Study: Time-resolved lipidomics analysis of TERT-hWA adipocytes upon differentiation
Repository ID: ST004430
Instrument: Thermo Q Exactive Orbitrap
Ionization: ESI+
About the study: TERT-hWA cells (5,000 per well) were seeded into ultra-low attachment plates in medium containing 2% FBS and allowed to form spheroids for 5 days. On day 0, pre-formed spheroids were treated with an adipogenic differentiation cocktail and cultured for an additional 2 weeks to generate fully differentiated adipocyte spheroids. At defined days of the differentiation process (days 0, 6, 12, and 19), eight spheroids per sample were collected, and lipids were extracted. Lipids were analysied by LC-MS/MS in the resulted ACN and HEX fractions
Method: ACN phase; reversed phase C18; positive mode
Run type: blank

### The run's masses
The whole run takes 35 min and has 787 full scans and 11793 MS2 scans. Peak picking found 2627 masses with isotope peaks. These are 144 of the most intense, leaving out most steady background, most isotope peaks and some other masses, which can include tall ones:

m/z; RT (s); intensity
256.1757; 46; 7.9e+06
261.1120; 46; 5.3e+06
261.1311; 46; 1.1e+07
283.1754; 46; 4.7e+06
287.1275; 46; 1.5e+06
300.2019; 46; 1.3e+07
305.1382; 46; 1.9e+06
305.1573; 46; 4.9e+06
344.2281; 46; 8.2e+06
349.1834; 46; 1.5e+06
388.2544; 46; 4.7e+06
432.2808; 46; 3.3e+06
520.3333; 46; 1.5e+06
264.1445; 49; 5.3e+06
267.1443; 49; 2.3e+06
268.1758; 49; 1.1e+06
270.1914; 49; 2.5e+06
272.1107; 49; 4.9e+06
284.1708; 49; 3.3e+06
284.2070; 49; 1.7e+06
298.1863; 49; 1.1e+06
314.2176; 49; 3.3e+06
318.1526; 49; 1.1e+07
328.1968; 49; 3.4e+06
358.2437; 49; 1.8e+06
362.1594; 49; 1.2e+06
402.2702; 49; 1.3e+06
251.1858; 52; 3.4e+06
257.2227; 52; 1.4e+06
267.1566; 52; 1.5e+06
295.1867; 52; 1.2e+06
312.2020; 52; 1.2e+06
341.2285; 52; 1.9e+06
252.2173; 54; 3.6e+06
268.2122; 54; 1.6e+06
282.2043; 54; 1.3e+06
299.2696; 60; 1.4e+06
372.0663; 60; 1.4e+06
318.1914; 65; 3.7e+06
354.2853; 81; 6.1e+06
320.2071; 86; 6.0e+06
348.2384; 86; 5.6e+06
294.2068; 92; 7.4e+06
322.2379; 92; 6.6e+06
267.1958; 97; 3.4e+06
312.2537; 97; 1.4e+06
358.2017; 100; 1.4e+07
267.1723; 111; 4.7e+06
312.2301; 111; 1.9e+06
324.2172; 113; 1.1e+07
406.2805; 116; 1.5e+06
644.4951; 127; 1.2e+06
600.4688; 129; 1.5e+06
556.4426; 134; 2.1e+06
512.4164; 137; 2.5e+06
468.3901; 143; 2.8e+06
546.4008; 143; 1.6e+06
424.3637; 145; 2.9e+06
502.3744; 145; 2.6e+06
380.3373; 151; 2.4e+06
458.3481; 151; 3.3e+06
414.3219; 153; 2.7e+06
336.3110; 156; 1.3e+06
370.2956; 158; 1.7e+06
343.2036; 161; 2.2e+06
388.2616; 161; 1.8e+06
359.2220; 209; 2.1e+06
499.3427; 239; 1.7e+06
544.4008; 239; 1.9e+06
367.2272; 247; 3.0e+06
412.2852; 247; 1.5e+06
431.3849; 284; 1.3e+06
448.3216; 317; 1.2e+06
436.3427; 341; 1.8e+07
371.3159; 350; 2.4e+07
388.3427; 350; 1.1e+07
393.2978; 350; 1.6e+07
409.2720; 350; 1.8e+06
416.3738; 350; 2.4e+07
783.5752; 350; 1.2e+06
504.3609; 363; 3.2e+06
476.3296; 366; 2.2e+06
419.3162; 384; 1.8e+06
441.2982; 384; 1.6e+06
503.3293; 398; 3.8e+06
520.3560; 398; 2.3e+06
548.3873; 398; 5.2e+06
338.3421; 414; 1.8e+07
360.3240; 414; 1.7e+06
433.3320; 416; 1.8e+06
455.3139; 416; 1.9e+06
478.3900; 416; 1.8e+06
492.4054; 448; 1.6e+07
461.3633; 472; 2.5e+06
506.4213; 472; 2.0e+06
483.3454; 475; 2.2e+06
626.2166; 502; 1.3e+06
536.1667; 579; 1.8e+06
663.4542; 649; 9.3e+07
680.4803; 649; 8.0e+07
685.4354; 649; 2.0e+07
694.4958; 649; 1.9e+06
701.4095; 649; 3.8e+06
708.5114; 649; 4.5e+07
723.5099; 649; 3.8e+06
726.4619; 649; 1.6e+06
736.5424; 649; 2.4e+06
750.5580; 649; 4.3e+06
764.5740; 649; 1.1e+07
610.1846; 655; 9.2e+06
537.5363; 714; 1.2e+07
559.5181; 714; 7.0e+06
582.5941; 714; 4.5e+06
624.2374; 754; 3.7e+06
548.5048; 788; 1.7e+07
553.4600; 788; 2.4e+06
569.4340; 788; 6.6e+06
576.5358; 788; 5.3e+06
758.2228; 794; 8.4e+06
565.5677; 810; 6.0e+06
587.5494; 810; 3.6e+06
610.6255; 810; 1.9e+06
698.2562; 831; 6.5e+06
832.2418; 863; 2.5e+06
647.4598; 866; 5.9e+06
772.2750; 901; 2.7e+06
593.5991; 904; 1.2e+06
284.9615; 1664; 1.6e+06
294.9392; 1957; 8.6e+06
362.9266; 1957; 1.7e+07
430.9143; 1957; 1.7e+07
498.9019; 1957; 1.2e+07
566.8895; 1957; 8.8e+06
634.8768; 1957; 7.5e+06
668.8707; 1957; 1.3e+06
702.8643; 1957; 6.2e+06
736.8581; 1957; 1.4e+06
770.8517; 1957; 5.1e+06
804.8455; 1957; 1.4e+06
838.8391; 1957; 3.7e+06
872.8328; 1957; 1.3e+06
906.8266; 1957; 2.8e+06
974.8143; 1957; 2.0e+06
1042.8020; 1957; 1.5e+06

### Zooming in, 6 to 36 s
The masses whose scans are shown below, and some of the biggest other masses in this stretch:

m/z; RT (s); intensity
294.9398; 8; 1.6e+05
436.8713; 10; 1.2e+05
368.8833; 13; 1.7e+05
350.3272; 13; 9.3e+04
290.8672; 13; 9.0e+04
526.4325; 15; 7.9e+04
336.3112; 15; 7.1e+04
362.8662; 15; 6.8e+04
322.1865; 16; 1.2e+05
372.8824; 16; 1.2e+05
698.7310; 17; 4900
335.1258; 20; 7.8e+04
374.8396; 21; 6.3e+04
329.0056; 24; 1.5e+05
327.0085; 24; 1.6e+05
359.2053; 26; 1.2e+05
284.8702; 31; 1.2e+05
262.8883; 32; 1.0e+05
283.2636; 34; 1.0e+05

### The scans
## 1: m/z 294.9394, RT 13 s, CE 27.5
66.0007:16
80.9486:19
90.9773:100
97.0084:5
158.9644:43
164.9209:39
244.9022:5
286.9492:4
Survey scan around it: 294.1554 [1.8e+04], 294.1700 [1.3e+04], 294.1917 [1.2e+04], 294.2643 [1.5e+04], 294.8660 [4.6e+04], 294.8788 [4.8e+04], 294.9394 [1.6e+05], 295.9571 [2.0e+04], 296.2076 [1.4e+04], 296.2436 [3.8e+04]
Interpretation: Reads as salt cluster ion. (p = 0.80)

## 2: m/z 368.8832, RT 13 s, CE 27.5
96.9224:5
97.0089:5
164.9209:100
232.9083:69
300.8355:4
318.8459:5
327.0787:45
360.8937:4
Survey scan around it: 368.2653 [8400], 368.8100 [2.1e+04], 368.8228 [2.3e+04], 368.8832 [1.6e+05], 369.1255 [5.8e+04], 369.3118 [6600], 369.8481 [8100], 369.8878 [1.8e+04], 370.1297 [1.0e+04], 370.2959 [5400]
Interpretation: Reads as inorganic or metal-containing ion. (p = 0.80)

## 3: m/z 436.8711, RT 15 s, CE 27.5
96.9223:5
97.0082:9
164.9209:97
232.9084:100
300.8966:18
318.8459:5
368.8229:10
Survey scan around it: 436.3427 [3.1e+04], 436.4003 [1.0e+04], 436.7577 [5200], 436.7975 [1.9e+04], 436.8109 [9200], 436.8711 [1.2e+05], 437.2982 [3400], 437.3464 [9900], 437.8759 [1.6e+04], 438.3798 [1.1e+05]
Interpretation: Reads as inorganic or metal-containing ion. (p = 0.80)

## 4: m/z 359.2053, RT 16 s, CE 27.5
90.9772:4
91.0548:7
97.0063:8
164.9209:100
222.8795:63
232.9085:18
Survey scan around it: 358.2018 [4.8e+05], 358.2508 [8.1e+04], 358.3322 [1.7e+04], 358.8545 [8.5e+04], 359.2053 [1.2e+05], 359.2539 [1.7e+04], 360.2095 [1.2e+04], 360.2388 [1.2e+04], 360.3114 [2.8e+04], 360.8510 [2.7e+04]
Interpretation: Tentative composition C21H28NO4+. The selected precursor is its M+1 isotope peak. The spectrum may be mixed.

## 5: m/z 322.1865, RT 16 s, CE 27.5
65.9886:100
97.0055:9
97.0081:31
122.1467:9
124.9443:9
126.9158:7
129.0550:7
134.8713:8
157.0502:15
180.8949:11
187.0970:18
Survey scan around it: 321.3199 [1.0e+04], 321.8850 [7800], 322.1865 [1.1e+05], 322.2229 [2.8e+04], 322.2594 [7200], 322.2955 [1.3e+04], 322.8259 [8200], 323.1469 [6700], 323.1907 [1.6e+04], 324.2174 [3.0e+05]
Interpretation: By mass alone: 129.0550 C6H9O3+. No confident formula. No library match.

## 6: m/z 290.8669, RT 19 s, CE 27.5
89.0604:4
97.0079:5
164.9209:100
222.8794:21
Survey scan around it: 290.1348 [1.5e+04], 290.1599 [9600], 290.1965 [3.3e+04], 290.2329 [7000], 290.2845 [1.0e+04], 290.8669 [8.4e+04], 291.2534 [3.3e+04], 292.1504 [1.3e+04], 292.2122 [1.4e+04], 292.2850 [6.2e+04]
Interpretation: Reads as inorganic or metal-containing ion. (p = 0.80)

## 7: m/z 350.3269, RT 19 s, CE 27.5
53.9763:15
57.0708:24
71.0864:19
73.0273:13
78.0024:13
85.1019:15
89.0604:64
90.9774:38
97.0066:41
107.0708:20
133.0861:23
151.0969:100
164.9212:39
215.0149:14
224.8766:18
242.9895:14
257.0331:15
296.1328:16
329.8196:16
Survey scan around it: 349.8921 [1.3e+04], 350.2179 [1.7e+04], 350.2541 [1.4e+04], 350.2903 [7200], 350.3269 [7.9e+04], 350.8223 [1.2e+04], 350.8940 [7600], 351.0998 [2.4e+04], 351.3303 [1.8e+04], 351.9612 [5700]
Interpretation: C19H44NO4+; most likely C19H40O4 as [M+NH4]+. No structure assigned. (p = 0.85) Likely class: Organooxygen compounds. This scan alone may not settle the call. The spectrum may be mixed.
Annotated peaks:
- 57.0708: C4H9+
- 71.0864: C5H11+
- 85.1019: C6H13+
- 107.0708: C4H11O3+
- 151.0969: C6H15O4+ (loss of C13H29N)
Ranked candidates for C19H40O4 [M+NH4]+:
- 0.39 2-[2-(2-tridecoxyethoxy)ethoxy]ethanol, CCCCCCCCCCCCCOCCOCCOCCO
- 0.08 2-[2-(2-tridecan-2-yloxyethoxy)ethoxy]ethanol, CCCCCCCCCCCC(C)OCCOCCOCCO
- 0.53 none of these

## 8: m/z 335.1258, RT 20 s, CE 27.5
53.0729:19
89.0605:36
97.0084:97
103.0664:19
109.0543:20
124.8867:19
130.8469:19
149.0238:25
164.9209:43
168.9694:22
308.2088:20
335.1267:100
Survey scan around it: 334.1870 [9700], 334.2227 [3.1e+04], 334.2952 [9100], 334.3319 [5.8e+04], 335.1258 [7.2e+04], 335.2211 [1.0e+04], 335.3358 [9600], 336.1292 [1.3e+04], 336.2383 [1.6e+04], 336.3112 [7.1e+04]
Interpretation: Ion formula C19H20NaO4+; adduct and structure open. Another ion of the same compound would help confirm this. Much of the strong signal is not assigned to this ion.

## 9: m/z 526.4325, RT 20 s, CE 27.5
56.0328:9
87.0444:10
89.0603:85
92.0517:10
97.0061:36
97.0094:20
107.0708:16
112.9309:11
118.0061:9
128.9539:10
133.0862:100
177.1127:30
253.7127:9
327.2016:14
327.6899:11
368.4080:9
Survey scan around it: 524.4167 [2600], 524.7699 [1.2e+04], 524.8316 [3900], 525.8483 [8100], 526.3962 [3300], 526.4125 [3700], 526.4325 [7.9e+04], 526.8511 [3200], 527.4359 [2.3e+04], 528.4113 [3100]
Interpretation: C27H60NO8+; most likely C27H56O8 as [M+NH4]+. No structure assigned. (p = 0.80). Likely class: Organooxygen compounds. This scan alone may not settle the call.
Annotated peaks:
- 87.0444: C4H7O2+
- 107.0708: C4H11O3+
- 327.2016: C14H31O8+ (loss of C13H29N)
Ranked candidates for C27H56O8 [M+NH4]+:
- 0.32 CCCCCCCCCCCCCOCCOCCOCCOCCOCCOCCOCCO
- 0.05 CC(C)CCCCCCCCCCOCCOCCOCCOCCOCCOCCOCCO
- 0.63 none of these

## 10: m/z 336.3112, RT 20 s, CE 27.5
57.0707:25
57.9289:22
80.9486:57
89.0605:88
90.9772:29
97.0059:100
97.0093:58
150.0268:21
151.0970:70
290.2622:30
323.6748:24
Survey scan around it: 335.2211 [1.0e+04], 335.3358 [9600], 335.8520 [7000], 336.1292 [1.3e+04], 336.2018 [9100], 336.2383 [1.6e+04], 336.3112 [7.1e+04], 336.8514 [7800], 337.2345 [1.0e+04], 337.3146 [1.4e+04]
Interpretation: Ion formula C18H42NO4+; adduct and structure open. This scan alone may not settle the call. Much of the strong signal is not assigned to this ion.

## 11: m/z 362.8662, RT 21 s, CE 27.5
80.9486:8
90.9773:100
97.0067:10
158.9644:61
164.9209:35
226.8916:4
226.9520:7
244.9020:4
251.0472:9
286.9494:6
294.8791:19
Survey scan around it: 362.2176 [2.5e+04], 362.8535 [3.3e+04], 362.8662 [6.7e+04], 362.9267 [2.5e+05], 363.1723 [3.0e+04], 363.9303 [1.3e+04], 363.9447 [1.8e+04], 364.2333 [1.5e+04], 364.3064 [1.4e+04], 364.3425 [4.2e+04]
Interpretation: Reads as inorganic or metal-containing ion. (p = 0.80) The spectrum may be mixed.

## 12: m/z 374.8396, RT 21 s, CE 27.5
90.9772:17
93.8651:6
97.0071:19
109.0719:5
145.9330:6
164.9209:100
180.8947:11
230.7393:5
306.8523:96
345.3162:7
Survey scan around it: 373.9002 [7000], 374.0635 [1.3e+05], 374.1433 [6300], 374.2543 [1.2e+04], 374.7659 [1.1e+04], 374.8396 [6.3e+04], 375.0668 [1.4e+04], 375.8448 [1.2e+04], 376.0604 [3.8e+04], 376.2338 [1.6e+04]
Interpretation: Reads as inorganic or metal-containing ion. (p = 0.80)

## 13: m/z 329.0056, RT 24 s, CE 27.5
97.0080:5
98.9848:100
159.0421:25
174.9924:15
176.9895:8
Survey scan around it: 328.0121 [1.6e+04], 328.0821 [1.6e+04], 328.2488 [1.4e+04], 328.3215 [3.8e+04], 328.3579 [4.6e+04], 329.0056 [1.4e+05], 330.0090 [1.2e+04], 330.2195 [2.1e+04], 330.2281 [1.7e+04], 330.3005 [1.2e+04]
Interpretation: Tentative composition C9H19Cl3O4P+. The selected precursor is its M+2 isotope peak.

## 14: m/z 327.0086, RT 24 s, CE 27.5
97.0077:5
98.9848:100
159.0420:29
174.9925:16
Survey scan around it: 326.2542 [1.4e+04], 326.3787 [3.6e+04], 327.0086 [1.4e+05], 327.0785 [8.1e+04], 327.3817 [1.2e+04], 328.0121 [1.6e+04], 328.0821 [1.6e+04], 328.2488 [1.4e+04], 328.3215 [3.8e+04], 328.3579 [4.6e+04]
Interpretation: Tentative composition C9H19Cl3O4P+.

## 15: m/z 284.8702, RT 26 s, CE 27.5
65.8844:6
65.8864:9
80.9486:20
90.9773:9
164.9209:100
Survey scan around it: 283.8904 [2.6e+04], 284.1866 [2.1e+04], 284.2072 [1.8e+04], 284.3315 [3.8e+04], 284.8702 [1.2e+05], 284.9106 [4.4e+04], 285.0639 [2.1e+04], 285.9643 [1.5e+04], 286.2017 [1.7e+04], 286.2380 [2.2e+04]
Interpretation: Reads as inorganic or metal-containing ion. (p = 0.80) The spectrum may be mixed.

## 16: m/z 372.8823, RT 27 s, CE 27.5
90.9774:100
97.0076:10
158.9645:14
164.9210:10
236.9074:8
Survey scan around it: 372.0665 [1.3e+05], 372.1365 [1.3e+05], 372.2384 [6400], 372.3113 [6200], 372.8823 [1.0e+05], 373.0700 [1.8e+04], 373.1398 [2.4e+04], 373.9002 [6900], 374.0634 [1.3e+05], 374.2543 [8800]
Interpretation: Reads as inorganic or metal-containing ion. (p = 0.80)

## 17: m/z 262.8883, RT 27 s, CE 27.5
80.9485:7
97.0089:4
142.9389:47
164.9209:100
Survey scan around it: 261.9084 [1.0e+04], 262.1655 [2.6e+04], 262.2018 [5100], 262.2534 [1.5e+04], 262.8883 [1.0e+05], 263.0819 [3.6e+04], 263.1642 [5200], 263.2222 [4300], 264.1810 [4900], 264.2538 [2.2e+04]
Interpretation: Reads as inorganic or metal-containing ion. (p = 0.80)

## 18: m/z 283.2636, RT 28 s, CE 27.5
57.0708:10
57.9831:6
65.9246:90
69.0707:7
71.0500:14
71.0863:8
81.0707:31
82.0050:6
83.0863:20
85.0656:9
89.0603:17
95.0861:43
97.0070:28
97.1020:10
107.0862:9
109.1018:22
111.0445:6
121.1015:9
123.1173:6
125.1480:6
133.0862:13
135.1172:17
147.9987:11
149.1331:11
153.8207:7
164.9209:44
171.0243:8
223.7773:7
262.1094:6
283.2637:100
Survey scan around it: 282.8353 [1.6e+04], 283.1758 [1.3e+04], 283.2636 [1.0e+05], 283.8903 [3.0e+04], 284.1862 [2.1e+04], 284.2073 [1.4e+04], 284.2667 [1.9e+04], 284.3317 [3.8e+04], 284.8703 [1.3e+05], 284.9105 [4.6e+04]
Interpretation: C18H35O2+; most likely C18H34O2 as [M+H]+. No structure assigned. (p = 0.88).
Annotated peaks:
- 57.0708: C4H9+
- 69.0707: C5H9+
- 71.0500: C4H7O+
- 71.0863: C5H11+
- 81.0707: C6H9+
- 83.0863: C6H11+
- 85.0656: C5H9O+ (loss of C13H26O)
- 95.0861: C7H11+ (loss of C11H24O2)
- 97.1020: C7H13+ (loss of C11H22O2)
- 107.0862: C8H11+
- 109.1018: C8H13+ (loss of C10H22O2)
- 121.1015: C9H13+
- 123.1173: C9H15+ (loss of C9H20O2)
- 135.1172: C10H15+
- 149.1331: C11H17+
- 283.2637: C18H35O2+ precursor

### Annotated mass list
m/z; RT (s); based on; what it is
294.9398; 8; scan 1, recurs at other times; probably a salt cluster ion (perhaps background, or a peak's tail)
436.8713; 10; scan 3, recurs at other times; probably an inorganic or metal-containing ion (perhaps background, or a peak's tail)
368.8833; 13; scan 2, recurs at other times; probably an inorganic or metal-containing ion (perhaps background, or a peak's tail)
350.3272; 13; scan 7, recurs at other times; probably C19H40O4 [M+NH4]+ (the spectrum may be mixed) (perhaps background, or a peak's tail)
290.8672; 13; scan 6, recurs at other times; probably an inorganic or metal-containing ion (perhaps background, or a peak's tail)
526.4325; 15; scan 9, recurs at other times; probably C27H56O8 [M+NH4]+ (perhaps background, or a peak's tail)
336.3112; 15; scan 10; probably C18H42NO4+ (the spectrum may be mixed)
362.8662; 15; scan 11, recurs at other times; probably an inorganic or metal-containing ion (perhaps background, or a peak's tail)
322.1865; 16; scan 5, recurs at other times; unlabelled (perhaps background, or a peak's tail)
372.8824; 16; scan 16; probably an inorganic or metal-containing ion
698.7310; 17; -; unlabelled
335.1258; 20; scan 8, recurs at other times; probably C19H20NaO4+ (the spectrum may be mixed) (perhaps background, or a peak's tail)
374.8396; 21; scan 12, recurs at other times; probably an inorganic or metal-containing ion (perhaps background, or a peak's tail)
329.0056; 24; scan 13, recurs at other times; perhaps an isotope peak of C9H19Cl3O4P+ (perhaps background, or a peak's tail)
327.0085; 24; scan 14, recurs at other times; tentatively C9H19Cl3O4P+ (perhaps background, or a peak's tail)
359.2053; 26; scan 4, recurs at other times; perhaps an isotope peak of C21H28NO4+ (perhaps background, or a peak's tail)
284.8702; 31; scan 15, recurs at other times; probably an inorganic or metal-containing ion (perhaps background, or a peak's tail)
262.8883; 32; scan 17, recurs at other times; probably an inorganic or metal-containing ion (perhaps background, or a peak's tail)
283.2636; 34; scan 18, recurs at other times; probably C18H34O2 [M+H]+ (perhaps background, or a peak's tail)